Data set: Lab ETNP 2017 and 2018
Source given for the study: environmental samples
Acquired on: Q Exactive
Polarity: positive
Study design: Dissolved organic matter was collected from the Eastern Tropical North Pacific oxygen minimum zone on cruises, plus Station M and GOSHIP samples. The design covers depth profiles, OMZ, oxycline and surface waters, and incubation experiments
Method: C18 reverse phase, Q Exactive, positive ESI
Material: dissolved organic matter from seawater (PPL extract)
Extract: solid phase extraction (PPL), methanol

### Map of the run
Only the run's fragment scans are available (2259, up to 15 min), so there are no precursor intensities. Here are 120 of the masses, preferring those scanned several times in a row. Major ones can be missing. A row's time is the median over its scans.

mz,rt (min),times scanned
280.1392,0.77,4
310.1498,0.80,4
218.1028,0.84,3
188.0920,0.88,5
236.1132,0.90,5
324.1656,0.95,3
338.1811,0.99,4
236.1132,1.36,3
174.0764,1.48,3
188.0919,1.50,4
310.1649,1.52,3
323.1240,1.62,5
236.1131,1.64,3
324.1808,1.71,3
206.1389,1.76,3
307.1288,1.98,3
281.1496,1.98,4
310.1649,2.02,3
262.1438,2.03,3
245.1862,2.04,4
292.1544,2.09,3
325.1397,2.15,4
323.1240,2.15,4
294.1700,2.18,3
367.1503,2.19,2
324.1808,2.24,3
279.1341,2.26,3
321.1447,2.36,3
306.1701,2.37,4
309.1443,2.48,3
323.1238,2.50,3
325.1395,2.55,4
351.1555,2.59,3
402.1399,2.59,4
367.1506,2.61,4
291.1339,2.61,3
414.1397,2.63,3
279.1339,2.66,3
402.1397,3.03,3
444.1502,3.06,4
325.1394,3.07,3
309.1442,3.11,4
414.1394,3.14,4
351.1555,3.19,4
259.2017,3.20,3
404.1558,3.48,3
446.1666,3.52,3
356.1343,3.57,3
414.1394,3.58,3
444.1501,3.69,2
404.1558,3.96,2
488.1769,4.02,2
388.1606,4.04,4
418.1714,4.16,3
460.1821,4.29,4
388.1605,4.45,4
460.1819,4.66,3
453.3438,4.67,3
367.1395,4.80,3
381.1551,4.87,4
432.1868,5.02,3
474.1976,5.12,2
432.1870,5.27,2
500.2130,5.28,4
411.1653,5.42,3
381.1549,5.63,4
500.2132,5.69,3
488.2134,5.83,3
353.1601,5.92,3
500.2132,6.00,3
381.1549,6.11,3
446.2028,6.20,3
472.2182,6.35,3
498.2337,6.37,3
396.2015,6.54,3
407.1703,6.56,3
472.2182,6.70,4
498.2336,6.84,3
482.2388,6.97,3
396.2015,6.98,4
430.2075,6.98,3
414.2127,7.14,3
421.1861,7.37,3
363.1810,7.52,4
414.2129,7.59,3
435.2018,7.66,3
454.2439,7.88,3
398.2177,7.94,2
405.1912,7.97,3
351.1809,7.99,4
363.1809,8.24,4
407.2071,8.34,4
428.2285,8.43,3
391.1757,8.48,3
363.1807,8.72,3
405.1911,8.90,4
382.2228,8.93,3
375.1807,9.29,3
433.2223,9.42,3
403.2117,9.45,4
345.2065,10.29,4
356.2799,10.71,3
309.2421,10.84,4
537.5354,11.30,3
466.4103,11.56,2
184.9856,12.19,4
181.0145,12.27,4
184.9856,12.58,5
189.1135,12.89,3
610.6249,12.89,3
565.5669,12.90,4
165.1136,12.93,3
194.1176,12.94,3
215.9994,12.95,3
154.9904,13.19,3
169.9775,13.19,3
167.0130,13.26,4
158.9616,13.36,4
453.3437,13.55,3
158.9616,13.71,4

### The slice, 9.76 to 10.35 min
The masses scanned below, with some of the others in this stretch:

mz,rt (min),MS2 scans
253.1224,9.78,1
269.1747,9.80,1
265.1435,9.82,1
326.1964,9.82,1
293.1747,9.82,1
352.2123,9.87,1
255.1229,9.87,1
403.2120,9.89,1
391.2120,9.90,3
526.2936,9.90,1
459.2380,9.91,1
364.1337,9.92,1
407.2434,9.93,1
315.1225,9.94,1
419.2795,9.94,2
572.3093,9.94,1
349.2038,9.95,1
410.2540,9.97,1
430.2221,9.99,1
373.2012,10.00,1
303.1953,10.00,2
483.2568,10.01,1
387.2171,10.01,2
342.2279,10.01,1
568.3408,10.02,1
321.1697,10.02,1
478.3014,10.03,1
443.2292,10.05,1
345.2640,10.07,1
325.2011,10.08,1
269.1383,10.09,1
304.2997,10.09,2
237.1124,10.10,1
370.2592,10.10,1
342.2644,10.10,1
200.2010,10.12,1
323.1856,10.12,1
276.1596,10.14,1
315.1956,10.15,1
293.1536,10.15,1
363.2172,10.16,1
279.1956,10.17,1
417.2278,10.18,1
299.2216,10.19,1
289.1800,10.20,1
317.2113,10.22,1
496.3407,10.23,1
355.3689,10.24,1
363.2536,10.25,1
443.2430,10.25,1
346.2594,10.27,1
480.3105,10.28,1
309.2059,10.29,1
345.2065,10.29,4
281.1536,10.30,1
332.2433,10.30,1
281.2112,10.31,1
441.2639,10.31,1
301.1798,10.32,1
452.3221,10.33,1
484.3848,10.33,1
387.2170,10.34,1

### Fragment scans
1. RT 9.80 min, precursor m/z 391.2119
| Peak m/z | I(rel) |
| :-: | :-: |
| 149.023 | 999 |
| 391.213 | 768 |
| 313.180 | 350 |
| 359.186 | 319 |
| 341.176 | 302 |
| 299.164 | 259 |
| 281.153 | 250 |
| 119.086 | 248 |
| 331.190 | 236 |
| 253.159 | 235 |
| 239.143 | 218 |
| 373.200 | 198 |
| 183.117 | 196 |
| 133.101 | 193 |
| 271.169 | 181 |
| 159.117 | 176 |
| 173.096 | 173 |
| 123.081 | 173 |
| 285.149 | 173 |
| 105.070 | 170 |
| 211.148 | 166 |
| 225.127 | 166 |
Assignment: Ion formula C22H31O6+; adduct and structure open.
Peak assignments: 391.213 C22H31O6+ precursor | 373.200 C22H29O5+ | 359.186 C21H27O5+ | 341.176 C21H25O4+ | 331.190 C20H27O4+ | 313.180 C20H25O3+ | 299.164 C19H23O3+ | 285.149 C18H21O3+ | 281.153 C19H21O2+ | 271.169 C18H23O2+ | 253.159 C18H21O+ | 239.143 C17H19O+ | 225.127 C16H17O+ | 211.148 C16H19+ | 183.117 C14H15+ | 173.096 C12H13O+ | 159.117 C12H15+ | 149.023 C8H5O3+ | 133.101 C10H13+ | 123.081 C8H11O+ | 119.086 C9H11+ | 105.070 C8H9+

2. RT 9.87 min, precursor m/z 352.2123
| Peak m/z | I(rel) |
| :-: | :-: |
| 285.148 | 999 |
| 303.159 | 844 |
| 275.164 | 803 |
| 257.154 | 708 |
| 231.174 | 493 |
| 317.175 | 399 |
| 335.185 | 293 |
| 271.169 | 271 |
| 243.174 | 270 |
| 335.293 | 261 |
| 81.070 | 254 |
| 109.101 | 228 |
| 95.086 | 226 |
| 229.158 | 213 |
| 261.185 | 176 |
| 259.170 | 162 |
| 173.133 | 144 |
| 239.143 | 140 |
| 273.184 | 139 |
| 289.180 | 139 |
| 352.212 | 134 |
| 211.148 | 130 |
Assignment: Ion C19H30NO5+, likely [M+NH4]+ of C19H26O5; structure open.
Peak assignments: 352.212 C19H30NO5+ precursor | 335.185 C19H27O5+ | 317.175 C19H25O4+ | 303.159 C18H23O4+ | 289.180 C18H25O3+ | 285.148 C18H21O3+ | 275.164 C17H23O3+ | 273.184 C18H25O2+ | 271.169 C18H23O2+ | 261.185 C17H25O2+ | 259.170 C17H23O2+ | 257.154 C17H21O2+ | 243.174 C17H23O+ | 239.143 C17H19O+ | 231.174 C16H23O+ | 229.158 C16H21O+ | 211.148 C16H19+ | 173.133 C13H17+ | 109.101 C8H13+ | 95.086 C7H11+ | 81.070 C6H9+

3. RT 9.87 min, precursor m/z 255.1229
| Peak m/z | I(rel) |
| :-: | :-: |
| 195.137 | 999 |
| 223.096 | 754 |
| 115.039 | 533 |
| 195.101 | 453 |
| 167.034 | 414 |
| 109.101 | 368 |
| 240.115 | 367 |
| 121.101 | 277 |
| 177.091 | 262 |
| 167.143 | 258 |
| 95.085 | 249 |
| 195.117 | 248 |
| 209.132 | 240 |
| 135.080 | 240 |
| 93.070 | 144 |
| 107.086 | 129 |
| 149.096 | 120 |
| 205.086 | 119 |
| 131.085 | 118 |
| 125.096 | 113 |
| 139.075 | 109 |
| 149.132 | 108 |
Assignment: Ion C13H19O5+, likely [M+H]+ of C13H18O5; structure open.
Peak assignments: 223.096 C12H15O4+ | 205.086 C12H13O3+ | 195.101 C11H15O3+ | 177.091 C11H13O2+ | 167.143 C11H19O+ | 167.034 C8H7O4+ | 149.132 C11H17+ | 149.096 C10H13O+ | 139.075 C8H11O2+ | 135.080 C9H11O+ | 131.085 C10H11+ | 125.096 C8H13O+ | 121.101 C9H13+ | 115.039 C5H7O3+ | 109.101 C8H13+ | 107.086 C8H11+ | 95.085 C7H11+ | 93.070 C7H9+

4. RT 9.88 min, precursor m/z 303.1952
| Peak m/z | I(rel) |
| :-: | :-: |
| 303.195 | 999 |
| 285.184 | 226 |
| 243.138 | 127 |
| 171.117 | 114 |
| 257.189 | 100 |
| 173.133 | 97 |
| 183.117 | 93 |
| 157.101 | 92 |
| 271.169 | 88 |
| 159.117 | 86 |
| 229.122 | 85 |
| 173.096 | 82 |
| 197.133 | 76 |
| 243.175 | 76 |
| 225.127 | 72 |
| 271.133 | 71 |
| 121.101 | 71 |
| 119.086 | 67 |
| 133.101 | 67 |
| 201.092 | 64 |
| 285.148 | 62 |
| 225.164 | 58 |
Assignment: Ion formula C19H27O3+; adduct and structure open.
Peak assignments: 303.195 C19H27O3+ precursor | 285.184 C19H25O2+ | 271.169 C18H23O2+ | 257.189 C18H25O+ | 243.175 C17H23O+ | 243.138 C16H19O2+ | 229.122 C15H17O2+ | 225.164 C17H21+ | 225.127 C16H17O+ | 201.092 C13H13O2+ | 197.133 C15H17+ | 183.117 C14H15+ | 173.133 C13H17+ | 173.096 C12H13O+ | 171.117 C13H15+ | 159.117 C12H15+ | 157.101 C12H13+ | 133.101 C10H13+ | 121.101 C9H13+ | 119.086 C9H11+

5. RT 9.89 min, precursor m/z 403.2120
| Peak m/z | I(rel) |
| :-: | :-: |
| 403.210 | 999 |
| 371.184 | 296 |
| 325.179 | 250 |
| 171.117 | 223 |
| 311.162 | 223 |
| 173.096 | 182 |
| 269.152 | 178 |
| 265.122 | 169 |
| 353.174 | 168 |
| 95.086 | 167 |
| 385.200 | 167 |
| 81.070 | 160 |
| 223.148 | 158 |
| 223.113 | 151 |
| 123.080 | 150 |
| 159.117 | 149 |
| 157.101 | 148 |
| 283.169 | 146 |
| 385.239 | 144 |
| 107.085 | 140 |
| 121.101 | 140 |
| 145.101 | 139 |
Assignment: Ion formula C23H31O6+; adduct and structure open.
Peak assignments: 403.210 C23H31O6+ precursor | 385.200 C23H29O5+ | 371.184 C22H27O5+ | 353.174 C22H25O4+ | 325.179 C21H25O3+ | 283.169 C19H23O2+ | 223.148 C17H19+ | 223.113 C16H15O+ | 173.096 C12H13O+ | 171.117 C13H15+ | 159.117 C12H15+ | 157.101 C12H13+ | 145.101 C11H13+ | 123.080 C8H11O+ | 121.101 C9H13+ | 107.085 C8H11+ | 95.086 C7H11+ | 81.070 C6H9+

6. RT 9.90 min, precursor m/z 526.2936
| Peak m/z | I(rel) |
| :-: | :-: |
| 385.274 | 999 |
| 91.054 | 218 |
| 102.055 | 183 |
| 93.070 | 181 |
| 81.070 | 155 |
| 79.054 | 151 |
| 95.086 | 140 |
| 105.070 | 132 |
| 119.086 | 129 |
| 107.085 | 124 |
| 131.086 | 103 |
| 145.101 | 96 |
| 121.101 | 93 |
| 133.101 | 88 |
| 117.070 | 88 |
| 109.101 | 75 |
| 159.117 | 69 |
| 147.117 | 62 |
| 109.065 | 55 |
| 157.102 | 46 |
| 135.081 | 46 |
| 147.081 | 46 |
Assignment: LPE 22:6, C27H44NO7P, [M+H]+; lysophosphatidylethanolamine by its class-specific fragments.
Peak assignments: 385.274 C25H37O3+ | 159.117 C12H15+ | 157.102 C12H13+ | 147.117 C11H15+ | 147.081 C10H11O+ | 145.101 C11H13+ | 135.081 C9H11O+ | 133.101 C10H13+ | 131.086 C10H11+ | 121.101 C9H13+ | 119.086 C9H11+ | 117.070 C9H9+ | 109.101 C8H13+ | 109.065 C7H9O+ | 107.085 C8H11+ | 105.070 C8H9+ | 102.055 C4H8NO2+ | 95.086 C7H11+ | 93.070 C7H9+ | 91.054 C7H7+ | 81.070 C6H9+ | 79.054 C6H7+

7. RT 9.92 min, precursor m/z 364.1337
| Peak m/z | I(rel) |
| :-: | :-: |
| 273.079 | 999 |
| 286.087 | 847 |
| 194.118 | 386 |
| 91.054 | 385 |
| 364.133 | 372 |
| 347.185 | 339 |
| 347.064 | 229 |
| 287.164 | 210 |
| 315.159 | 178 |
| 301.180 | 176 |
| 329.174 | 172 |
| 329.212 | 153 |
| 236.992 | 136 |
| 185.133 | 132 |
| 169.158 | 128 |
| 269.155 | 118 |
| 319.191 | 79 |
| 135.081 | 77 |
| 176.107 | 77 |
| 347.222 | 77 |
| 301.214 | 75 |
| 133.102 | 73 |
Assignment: Precursor loses C6H6 to 286.087. By mass alone: 135.081 C9H11O+, 133.102 C10H13+, 91.054 C7H7+.

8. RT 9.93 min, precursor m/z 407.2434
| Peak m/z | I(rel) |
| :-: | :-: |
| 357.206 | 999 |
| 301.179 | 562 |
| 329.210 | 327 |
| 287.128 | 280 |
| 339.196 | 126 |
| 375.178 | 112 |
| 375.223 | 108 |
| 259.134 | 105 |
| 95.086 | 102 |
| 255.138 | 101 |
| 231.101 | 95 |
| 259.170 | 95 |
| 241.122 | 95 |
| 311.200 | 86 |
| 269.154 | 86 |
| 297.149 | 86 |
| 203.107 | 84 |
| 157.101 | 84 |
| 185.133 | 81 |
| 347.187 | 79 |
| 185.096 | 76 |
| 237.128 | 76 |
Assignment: Ion C23H35O6+, likely [M+H]+ of C23H34O6; structure open.
Peak assignments: 357.206 C22H29O4+ | 347.187 C20H27O5+ | 339.196 C22H27O3+ | 329.210 C21H29O3+ | 311.200 C21H27O2+ | 301.179 C19H25O3+ | 259.170 C17H23O2+ | 259.134 C16H19O3+ | 231.101 C14H15O3+ | 203.107 C13H15O2+ | 185.133 C14H17+ | 185.096 C13H13O+ | 157.101 C12H13+ | 95.086 C7H11+

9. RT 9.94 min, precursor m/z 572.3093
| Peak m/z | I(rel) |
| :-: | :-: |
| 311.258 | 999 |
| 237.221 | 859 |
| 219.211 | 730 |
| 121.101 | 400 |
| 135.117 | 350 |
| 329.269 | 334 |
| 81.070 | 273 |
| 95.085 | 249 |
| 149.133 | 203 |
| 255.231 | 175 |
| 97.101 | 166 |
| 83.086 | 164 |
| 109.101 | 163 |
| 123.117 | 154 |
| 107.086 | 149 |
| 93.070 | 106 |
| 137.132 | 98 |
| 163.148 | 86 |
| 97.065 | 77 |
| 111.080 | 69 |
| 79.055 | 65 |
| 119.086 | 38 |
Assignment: Probably SQMG 16:1, C25H46O11S, as [M+NH4]+.
Peak assignments: 329.269 C19H37O4+ | 311.258 C19H35O3+ | 255.231 C16H31O2+ | 237.221 C16H29O+ | 219.211 C16H27+ | 163.148 C12H19+ | 149.133 C11H17+ | 137.132 C10H17+ | 135.117 C10H15+ | 123.117 C9H15+ | 121.101 C9H13+ | 111.080 C7H11O+ | 109.101 C8H13+ | 107.086 C8H11+ | 97.101 C7H13+ | 97.065 C6H9O+ | 95.085 C7H11+ | 93.070 C7H9+ | 83.086 C6H11+ | 81.070 C6H9+ | 79.055 C6H7+

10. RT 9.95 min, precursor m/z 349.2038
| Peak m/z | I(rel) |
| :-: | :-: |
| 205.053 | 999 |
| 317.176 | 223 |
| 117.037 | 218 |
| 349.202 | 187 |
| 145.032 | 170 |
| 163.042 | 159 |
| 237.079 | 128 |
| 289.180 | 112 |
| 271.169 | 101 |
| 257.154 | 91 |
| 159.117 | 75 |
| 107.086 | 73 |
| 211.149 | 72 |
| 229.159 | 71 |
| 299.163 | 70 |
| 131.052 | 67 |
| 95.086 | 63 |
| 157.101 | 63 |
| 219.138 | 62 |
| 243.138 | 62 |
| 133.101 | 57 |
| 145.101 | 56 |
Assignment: Likely calcium adduct ion: CaC17H31N3O2+.

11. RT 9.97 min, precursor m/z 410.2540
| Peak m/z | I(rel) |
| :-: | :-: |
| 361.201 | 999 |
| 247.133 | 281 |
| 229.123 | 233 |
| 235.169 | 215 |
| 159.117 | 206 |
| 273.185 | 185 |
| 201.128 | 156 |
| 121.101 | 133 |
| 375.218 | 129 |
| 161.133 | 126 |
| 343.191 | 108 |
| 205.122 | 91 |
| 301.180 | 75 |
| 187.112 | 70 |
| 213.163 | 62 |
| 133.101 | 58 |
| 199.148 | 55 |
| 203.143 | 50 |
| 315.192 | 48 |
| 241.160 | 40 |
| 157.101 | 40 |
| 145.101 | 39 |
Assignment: Ion C22H36NO6+, likely [M+NH4]+ of C22H32O6; structure open.
Peak assignments: 375.218 C22H31O5+ | 361.201 C21H29O5+ | 343.191 C21H27O4+ | 301.180 C19H25O3+ | 273.185 C18H25O2+ | 247.133 C15H19O3+ | 235.169 C15H23O2+ | 213.163 C16H21+ | 205.122 C13H17O2+ | 203.143 C14H19O+ | 201.128 C14H17O+ | 199.148 C15H19+ | 187.112 C13H15O+ | 161.133 C12H17+ | 159.117 C12H15+ | 133.101 C10H13+ | 121.101 C9H13+

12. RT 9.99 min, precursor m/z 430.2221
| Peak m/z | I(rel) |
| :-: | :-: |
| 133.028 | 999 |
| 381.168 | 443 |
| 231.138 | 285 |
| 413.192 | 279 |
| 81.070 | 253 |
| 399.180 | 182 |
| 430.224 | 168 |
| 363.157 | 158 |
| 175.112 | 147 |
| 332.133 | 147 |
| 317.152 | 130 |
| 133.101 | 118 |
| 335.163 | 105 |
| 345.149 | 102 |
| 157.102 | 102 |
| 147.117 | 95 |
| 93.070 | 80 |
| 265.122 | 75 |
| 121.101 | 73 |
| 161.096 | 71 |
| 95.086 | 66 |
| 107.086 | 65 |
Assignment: Best ion formula, uncertain: C24H32NO6+.
Peak assignments: 430.224 C24H32NO6+ precursor | 399.180 C23H27O6+ | 345.149 C23H21O3+ | 335.163 C22H23O3+ | 265.122 C18H17O2+ | 231.138 C15H19O2+ | 175.112 C12H15O+ | 161.096 C11H13O+ | 157.102 C12H13+ | 147.117 C11H15+ | 133.101 C10H13+ | 133.028 C8H5O2+ | 121.101 C9H13+ | 107.086 C8H11+ | 95.086 C7H11+ | 93.070 C7H9+ | 81.070 C6H9+

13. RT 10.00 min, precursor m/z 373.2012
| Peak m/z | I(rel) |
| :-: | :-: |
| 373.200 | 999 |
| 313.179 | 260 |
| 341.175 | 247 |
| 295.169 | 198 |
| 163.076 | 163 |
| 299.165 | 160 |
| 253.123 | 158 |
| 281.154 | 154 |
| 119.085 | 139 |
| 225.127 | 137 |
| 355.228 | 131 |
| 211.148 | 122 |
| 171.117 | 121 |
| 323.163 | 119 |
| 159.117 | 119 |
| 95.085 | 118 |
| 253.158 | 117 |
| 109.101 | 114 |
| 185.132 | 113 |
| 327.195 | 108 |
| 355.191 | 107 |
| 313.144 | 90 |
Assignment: Ion formula C22H29O5+; adduct and structure open.
Peak assignments: 373.200 C22H29O5+ precursor | 355.191 C22H27O4+ | 341.175 C21H25O4+ | 327.195 C21H27O3+ | 313.179 C20H25O3+ | 313.144 C19H21O4+ | 299.165 C19H23O3+ | 295.169 C20H23O2+ | 281.154 C19H21O2+ | 253.158 C18H21O+ | 253.123 C17H17O2+ | 225.127 C16H17O+ | 211.148 C16H19+ | 185.132 C14H17+ | 171.117 C13H15+ | 163.076 C10H11O2+ | 159.117 C12H15+ | 119.085 C9H11+ | 109.101 C8H13+ | 95.085 C7H11+

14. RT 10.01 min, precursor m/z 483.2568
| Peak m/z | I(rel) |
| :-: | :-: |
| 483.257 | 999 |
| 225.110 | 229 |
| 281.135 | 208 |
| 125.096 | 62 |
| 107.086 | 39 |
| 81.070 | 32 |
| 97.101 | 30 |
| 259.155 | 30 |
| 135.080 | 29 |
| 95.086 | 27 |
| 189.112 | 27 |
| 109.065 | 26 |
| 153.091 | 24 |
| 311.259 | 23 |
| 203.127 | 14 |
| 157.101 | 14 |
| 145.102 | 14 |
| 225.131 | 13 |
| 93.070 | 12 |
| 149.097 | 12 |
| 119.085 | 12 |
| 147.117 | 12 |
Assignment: Ion C23H40NaO9+, likely [M+Na]+ of C23H40O9; structure open.
Peak assignments: 483.257 C23H40NaO9+ precursor | 311.259 C19H35O3+ | 281.135 C13H22NaO5+ | 259.155 C13H23O5+ | 225.110 C10H18NaO4+ | 203.127 C10H19O4+ | 189.112 C9H17O4+ | 157.101 C12H13+ | 153.091 C9H13O2+ | 149.097 C10H13O+ | 147.117 C11H15+ | 145.102 C11H13+ | 135.080 C9H11O+ | 125.096 C8H13O+ | 119.085 C9H11+ | 109.065 C7H9O+ | 107.086 C8H11+ | 97.101 C7H13+ | 95.086 C7H11+ | 93.070 C7H9+ | 81.070 C6H9+

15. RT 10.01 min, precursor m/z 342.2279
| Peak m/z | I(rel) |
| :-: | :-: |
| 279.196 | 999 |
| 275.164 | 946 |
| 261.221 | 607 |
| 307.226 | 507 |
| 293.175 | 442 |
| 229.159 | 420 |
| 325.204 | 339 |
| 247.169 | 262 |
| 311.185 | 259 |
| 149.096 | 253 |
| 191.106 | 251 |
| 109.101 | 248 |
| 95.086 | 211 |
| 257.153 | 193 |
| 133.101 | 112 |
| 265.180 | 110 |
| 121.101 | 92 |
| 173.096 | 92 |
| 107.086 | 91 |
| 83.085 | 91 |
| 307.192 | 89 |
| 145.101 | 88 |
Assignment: Ion formula C18H32NO5+; adduct and structure open.
Peak assignments: 311.185 C17H27O5+ | 307.192 C18H27O4+ | 293.175 C17H25O4+ | 279.196 C17H27O3+ | 275.164 C17H23O3+ | 265.180 C16H25O3+ | 257.153 C17H21O2+ | 247.169 C16H23O2+ | 229.159 C16H21O+ | 173.096 C12H13O+ | 149.096 C10H13O+ | 145.101 C11H13+ | 133.101 C10H13+ | 121.101 C9H13+ | 109.101 C8H13+ | 107.086 C8H11+ | 95.086 C7H11+ | 83.085 C6H11+

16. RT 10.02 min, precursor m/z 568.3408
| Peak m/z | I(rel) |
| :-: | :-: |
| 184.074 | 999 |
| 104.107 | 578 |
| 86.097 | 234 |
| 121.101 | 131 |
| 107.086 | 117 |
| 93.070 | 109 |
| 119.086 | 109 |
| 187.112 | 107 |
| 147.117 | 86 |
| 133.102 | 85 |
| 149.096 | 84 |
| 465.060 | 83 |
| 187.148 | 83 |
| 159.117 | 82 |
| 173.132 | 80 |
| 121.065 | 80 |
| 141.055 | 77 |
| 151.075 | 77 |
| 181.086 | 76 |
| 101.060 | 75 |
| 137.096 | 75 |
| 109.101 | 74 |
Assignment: LPC 22:6, C30H50NO7P, [M+H]+; lysophosphatidylcholine by its class-specific fragments.
Peak assignments: 187.148 C14H19+ | 187.112 C13H15O+ | 184.074 C5H15NO4P+ | 181.086 C10H13O3+ | 173.132 C13H17+ | 159.117 C12H15+ | 151.075 C9H11O2+ | 149.096 C10H13O+ | 147.117 C11H15+ | 141.055 C7H9O3+ | 137.096 C9H13O+ | 133.102 C10H13+ | 121.101 C9H13+ | 121.065 C8H9O+ | 119.086 C9H11+ | 109.101 C8H13+ | 107.086 C8H11+ | 104.107 C5H14NO+ | 101.060 C5H9O2+ | 93.070 C7H9+ | 86.097 C5H12N+

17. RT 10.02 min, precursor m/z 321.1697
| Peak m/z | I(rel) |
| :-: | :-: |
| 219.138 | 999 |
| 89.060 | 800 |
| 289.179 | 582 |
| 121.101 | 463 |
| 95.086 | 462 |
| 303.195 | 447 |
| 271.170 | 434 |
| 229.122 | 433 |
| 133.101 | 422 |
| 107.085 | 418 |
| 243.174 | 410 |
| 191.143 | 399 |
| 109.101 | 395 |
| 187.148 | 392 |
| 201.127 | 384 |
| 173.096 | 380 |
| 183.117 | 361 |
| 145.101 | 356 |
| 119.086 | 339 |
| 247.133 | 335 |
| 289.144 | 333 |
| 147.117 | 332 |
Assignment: Ion C18H25O5+, likely [M+H]+ of C18H24O5; structure open.
Peak assignments: 289.144 C17H21O4+ | 247.133 C15H19O3+ | 243.174 C17H23O+ | 229.122 C15H17O2+ | 219.138 C14H19O2+ | 201.127 C14H17O+ | 191.143 C13H19O+ | 187.148 C14H19+ | 183.117 C14H15+ | 173.096 C12H13O+ | 147.117 C11H15+ | 145.101 C11H13+ | 133.101 C10H13+ | 121.101 C9H13+ | 119.086 C9H11+ | 109.101 C8H13+ | 107.085 C8H11+ | 95.086 C7H11+

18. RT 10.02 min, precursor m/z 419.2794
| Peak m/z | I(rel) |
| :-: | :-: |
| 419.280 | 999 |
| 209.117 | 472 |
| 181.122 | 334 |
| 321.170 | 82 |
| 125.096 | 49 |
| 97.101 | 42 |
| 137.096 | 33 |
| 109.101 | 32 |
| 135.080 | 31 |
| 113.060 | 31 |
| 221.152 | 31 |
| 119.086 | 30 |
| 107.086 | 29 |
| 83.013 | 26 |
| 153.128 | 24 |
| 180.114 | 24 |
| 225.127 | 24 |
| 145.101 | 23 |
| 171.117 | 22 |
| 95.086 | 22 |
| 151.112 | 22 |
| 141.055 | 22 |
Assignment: Ion formula C25H39O5+; adduct and structure open. Class: Prenol lipids.
Peak assignments: 419.280 C25H39O5+ precursor | 321.170 C18H25O5+ | 225.127 C16H17O+ | 209.117 C12H17O3+ | 181.122 C11H17O2+ | 171.117 C13H15+ | 153.128 C10H17O+ | 151.112 C10H15O+ | 145.101 C11H13+ | 141.055 C7H9O3+ | 137.096 C9H13O+ | 135.080 C9H11O+ | 125.096 C8H13O+ | 119.086 C9H11+ | 113.060 C6H9O2+ | 109.101 C8H13+ | 107.086 C8H11+ | 97.101 C7H13+ | 95.086 C7H11+ | 83.013 C4H3O2+

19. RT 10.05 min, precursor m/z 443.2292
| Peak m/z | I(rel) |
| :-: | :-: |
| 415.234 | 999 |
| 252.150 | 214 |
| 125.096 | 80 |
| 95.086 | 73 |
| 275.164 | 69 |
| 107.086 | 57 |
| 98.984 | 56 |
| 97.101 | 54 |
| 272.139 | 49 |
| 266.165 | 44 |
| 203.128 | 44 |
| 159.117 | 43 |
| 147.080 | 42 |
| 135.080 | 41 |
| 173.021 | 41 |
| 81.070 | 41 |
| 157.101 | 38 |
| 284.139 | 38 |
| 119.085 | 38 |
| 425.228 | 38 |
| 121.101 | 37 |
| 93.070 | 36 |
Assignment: Best ion formula, uncertain: C23H31N4O5+.
Peak assignments: 415.234 C22H31N4O4+ | 275.164 C17H23O3+ | 272.139 C15H18N3O2+ | 266.165 C17H20N3+ | 252.150 C16H18N3+ | 203.128 C10H19O4+ | 159.117 C12H15+ | 147.080 C10H11O+ | 135.080 C9H11O+ | 125.096 C8H13O+ | 107.086 C8H11+ | 97.101 C7H13+ | 95.086 C7H11+ | 81.070 C6H9+

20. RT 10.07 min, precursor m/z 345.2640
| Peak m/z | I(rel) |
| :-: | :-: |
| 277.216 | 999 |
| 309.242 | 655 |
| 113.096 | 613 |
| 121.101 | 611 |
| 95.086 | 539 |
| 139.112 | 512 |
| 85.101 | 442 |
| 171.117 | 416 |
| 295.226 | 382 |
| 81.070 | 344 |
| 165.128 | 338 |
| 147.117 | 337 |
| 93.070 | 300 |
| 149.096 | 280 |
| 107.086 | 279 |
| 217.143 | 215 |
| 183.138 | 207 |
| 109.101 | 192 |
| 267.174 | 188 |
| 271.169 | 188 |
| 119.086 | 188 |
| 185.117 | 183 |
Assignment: Tentatively the lipid FA 18:1;O3 methyl ester (C19H36O5, [M+H]+).
Peak assignments: 309.242 C19H33O3+ | 295.226 C18H31O3+ | 277.216 C18H29O2+ | 217.143 C11H21O4+ | 185.117 C10H17O3+ | 183.138 C11H19O2+ | 171.117 C13H15+ | 165.128 C11H17O+ | 149.096 C10H13O+ | 147.117 C11H15+ | 139.112 C9H15O+ | 121.101 C9H13+ | 119.086 C9H11+ | 113.096 C7H13O+ | 109.101 C8H13+ | 107.086 C8H11+ | 95.086 C7H11+ | 93.070 C7H9+ | 85.101 C6H13+ | 81.070 C6H9+

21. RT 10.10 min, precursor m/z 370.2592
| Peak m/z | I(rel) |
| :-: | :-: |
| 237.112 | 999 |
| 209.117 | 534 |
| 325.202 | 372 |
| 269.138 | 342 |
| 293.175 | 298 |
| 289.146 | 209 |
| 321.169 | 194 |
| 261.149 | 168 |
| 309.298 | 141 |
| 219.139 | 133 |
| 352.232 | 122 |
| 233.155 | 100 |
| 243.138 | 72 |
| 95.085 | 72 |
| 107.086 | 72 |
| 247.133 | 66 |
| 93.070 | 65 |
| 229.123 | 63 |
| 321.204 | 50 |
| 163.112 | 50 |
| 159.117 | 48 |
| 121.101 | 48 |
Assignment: Best ion formula, uncertain: C20H36NO5+. A better scan would help confirm this.

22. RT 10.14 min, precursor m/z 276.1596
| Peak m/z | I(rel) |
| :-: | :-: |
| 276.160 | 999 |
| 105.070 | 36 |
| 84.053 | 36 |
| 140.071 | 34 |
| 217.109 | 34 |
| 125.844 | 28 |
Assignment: Ion C16H22NO3+, likely [M+H]+ of C16H21NO3; structure open.
Peak assignments: 276.160 C16H22NO3+ precursor | 217.109 C13H15NO2+• | 140.071 C7H10NO2+ | 105.070 C8H9+

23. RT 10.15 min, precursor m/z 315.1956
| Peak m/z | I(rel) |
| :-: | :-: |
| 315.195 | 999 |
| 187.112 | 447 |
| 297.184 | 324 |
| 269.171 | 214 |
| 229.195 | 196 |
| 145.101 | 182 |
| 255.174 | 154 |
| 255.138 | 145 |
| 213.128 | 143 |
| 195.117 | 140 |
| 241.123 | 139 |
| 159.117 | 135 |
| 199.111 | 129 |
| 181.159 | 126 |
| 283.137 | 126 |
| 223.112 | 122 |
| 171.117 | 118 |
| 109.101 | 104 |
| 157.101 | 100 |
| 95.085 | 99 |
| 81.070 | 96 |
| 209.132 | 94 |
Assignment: [M+H]+ of C20H26O3; a weak lead is CC(C)c1ccc2c(c1)C(=O)CC1C(C)(C(=O)O)CCCC21C or something close to it. Class: Prenol lipids.
Peak assignments: 315.195 C20H27O3+ precursor | 297.184 C20H25O2+ | 255.174 C18H23O+ | 255.138 C17H19O2+ | 241.123 C16H17O2+ | 229.195 C17H25+ | 213.128 C15H17O+ | 209.132 C16H17+ | 199.111 C14H15O+ | 195.117 C15H15+ | 187.112 C13H15O+ | 181.159 C12H21O+ | 171.117 C13H15+ | 159.117 C12H15+ | 157.101 C12H13+ | 145.101 C11H13+ | 109.101 C8H13+ | 95.085 C7H11+ | 81.070 C6H9+
Candidates for C20H26O3 [M+H]+, with the chance of each: CC(C)c1ccc2c(c1)C(=O)CC1C(C)(C(=O)O)CCCC21C, p=14% | none of these, p=86%

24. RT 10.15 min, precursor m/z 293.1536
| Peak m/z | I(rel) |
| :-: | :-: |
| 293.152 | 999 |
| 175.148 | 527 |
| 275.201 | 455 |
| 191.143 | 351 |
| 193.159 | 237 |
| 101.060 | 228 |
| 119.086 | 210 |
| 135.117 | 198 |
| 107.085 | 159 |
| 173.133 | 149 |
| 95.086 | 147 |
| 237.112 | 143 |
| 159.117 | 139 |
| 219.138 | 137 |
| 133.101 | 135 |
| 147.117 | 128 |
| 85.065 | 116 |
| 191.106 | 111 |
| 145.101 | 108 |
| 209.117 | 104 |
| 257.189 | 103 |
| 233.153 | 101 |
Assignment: Best ion formula, uncertain: C20H21O2+. Another ion of the same compound would help confirm this.
Peak assignments: 293.152 C20H21O2+ precursor | 191.106 C12H15O2+ | 173.133 C13H17+ | 159.117 C12H15+ | 147.117 C11H15+ | 145.101 C11H13+ | 135.117 C10H15+ | 133.101 C10H13+ | 119.086 C9H11+ | 107.085 C8H11+ | 101.060 C5H9O2+ | 95.086 C7H11+ | 85.065 C5H9O+

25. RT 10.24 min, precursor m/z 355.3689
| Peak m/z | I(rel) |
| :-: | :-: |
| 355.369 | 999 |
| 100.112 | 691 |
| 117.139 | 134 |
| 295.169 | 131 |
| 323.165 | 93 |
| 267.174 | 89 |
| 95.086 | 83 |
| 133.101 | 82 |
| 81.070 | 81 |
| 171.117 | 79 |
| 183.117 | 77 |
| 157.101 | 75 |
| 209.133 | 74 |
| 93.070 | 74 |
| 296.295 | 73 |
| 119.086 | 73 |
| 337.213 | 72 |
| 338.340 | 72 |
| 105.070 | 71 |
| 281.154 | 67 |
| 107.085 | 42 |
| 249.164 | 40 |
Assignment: [M+H]+ of C22H46N2O; a weak lead is N-(6-aminohexyl)hexadecanamide, CCCCCCCCCCCCCCCC(=O)NCCCCCCN or something close to it.
Peak assignments: 355.369 C22H47N2O+ precursor | 338.340 C22H44NO+ | 296.295 C19H38NO+ | 133.101 C10H13+ | 119.086 C9H11+ | 117.139 C6H17N2+ | 107.085 C8H11+ | 105.070 C8H9+ | 100.112 C6H14N+ | 95.086 C7H11+ | 93.070 C7H9+ | 81.070 C6H9+
Candidates for C22H46N2O [M+H]+, with the chance of each: N-(6-aminohexyl)hexadecanamide, CCCCCCCCCCCCCCCC(=O)NCCCCCCN, p=23% | none of these, p=77%

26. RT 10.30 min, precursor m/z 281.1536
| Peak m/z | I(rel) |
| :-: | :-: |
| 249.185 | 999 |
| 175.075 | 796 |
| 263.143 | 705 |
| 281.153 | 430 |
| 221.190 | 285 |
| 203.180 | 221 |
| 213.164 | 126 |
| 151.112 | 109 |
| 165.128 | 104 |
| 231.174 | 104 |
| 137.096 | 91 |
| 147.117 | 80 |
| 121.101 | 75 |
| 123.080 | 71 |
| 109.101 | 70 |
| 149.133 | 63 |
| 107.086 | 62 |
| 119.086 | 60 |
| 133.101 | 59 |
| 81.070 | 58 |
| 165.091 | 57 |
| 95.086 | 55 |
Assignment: Ion C19H21O2+, likely [M+H]+ of C19H20O2; structure open.
Peak assignments: 281.153 C19H21O2+ precursor | 263.143 C19H19O+ | 175.075 C11H11O2+ | 165.128 C11H17O+ | 165.091 C10H13O2+ | 151.112 C10H15O+ | 149.133 C11H17+ | 147.117 C11H15+ | 137.096 C9H13O+ | 133.101 C10H13+ | 123.080 C8H11O+ | 121.101 C9H13+ | 119.086 C9H11+ | 109.101 C8H13+ | 107.086 C8H11+ | 95.086 C7H11+ | 81.070 C6H9+

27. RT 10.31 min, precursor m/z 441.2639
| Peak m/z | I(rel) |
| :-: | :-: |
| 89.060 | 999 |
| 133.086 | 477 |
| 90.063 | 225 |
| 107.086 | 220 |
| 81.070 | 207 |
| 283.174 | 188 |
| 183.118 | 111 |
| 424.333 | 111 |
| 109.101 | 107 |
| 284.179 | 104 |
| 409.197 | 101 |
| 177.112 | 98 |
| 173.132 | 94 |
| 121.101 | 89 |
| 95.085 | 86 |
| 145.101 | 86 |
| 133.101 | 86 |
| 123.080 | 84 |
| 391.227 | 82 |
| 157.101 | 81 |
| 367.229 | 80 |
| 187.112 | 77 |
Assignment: Best ion formula, uncertain: C27H37O5+.
Peak assignments: 391.227 C26H31O3+ | 367.229 C24H31O3+ | 187.112 C13H15O+ | 183.118 C14H15+ | 173.132 C13H17+ | 157.101 C12H13+ | 145.101 C11H13+ | 133.101 C10H13+ | 123.080 C8H11O+ | 121.101 C9H13+ | 109.101 C8H13+ | 107.086 C8H11+ | 95.085 C7H11+ | 81.070 C6H9+

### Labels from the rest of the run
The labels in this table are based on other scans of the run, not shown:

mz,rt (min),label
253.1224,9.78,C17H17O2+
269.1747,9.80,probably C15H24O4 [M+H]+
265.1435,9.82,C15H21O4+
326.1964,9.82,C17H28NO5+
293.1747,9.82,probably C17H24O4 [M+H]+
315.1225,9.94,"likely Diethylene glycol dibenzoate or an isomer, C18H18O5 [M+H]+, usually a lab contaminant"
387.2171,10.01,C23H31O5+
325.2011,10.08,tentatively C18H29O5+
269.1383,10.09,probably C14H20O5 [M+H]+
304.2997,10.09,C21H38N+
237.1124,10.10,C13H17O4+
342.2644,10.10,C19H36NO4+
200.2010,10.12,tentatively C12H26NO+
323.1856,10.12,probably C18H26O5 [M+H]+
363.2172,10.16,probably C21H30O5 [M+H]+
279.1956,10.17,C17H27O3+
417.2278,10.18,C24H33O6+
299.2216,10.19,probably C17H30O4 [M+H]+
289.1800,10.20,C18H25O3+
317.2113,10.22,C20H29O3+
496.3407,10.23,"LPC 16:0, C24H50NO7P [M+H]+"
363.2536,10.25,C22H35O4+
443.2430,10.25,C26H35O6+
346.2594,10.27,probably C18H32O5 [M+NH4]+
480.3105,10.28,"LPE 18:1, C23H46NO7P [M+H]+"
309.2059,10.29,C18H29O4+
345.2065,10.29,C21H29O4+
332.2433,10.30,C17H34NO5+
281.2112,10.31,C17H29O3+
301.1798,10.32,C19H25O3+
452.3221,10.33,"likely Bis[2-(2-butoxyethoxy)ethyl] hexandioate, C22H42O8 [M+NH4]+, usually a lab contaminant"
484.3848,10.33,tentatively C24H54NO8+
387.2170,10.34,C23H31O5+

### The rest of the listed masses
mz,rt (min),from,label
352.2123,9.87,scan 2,probably C19H26O5 [M+NH4]+
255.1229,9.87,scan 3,probably C13H18O5 [M+H]+
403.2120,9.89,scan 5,C23H31O6+
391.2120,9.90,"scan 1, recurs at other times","C22H31O6+ (perhaps background, or a peak's tail)"
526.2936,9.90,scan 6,"LPE 22:6, C27H44NO7P [M+H]+"
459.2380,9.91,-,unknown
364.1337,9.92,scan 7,unknown
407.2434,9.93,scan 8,probably C23H34O6 [M+H]+
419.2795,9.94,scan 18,C25H39O5+
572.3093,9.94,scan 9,"likely SQMG 16:1, C25H46O11S [M+NH4]+"
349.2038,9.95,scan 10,probably a calcium adduct ion
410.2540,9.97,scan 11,probably C22H32O6 [M+NH4]+
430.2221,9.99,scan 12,tentatively C24H32NO6+
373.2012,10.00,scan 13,C22H29O5+
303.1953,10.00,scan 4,C19H27O3+
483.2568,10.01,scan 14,probably C23H40O9 [M+Na]+
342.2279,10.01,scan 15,C18H32NO5+
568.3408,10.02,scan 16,"LPC 22:6, C30H50NO7P [M+H]+"
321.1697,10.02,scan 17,probably C18H24O5 [M+H]+
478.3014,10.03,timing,probably [M+NH4]+ of the molecule that gives 483.2568 (C23H40O9)
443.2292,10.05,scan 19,tentatively C23H31N4O5+
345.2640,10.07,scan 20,"tentatively FA 18:1;O3 methyl ester, C19H36O5 [M+H]+"
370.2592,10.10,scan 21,tentatively C20H36NO5+
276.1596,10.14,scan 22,probably C16H21NO3 [M+H]+
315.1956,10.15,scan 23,"tentatively CC(C)c1ccc2c(c1)C(=O)CC1C(C)(C(=O)O)CCCC21C or an isomer, C20H26O3 [M+H]+"
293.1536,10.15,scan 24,tentatively C20H21O2+
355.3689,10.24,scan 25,"tentatively N-(6-aminohexyl)hexadecanamide or an isomer, C22H46N2O [M+H]+, usually a lab contaminant"
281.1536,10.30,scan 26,probably C19H20O2 [M+H]+
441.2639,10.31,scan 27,tentatively C27H37O5+

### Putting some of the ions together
- At 10.01 min, 2 masses probably come from one molecule, C23H40O9: 483.2568 [M+Na]+ and 478.3014 [M+NH4]+.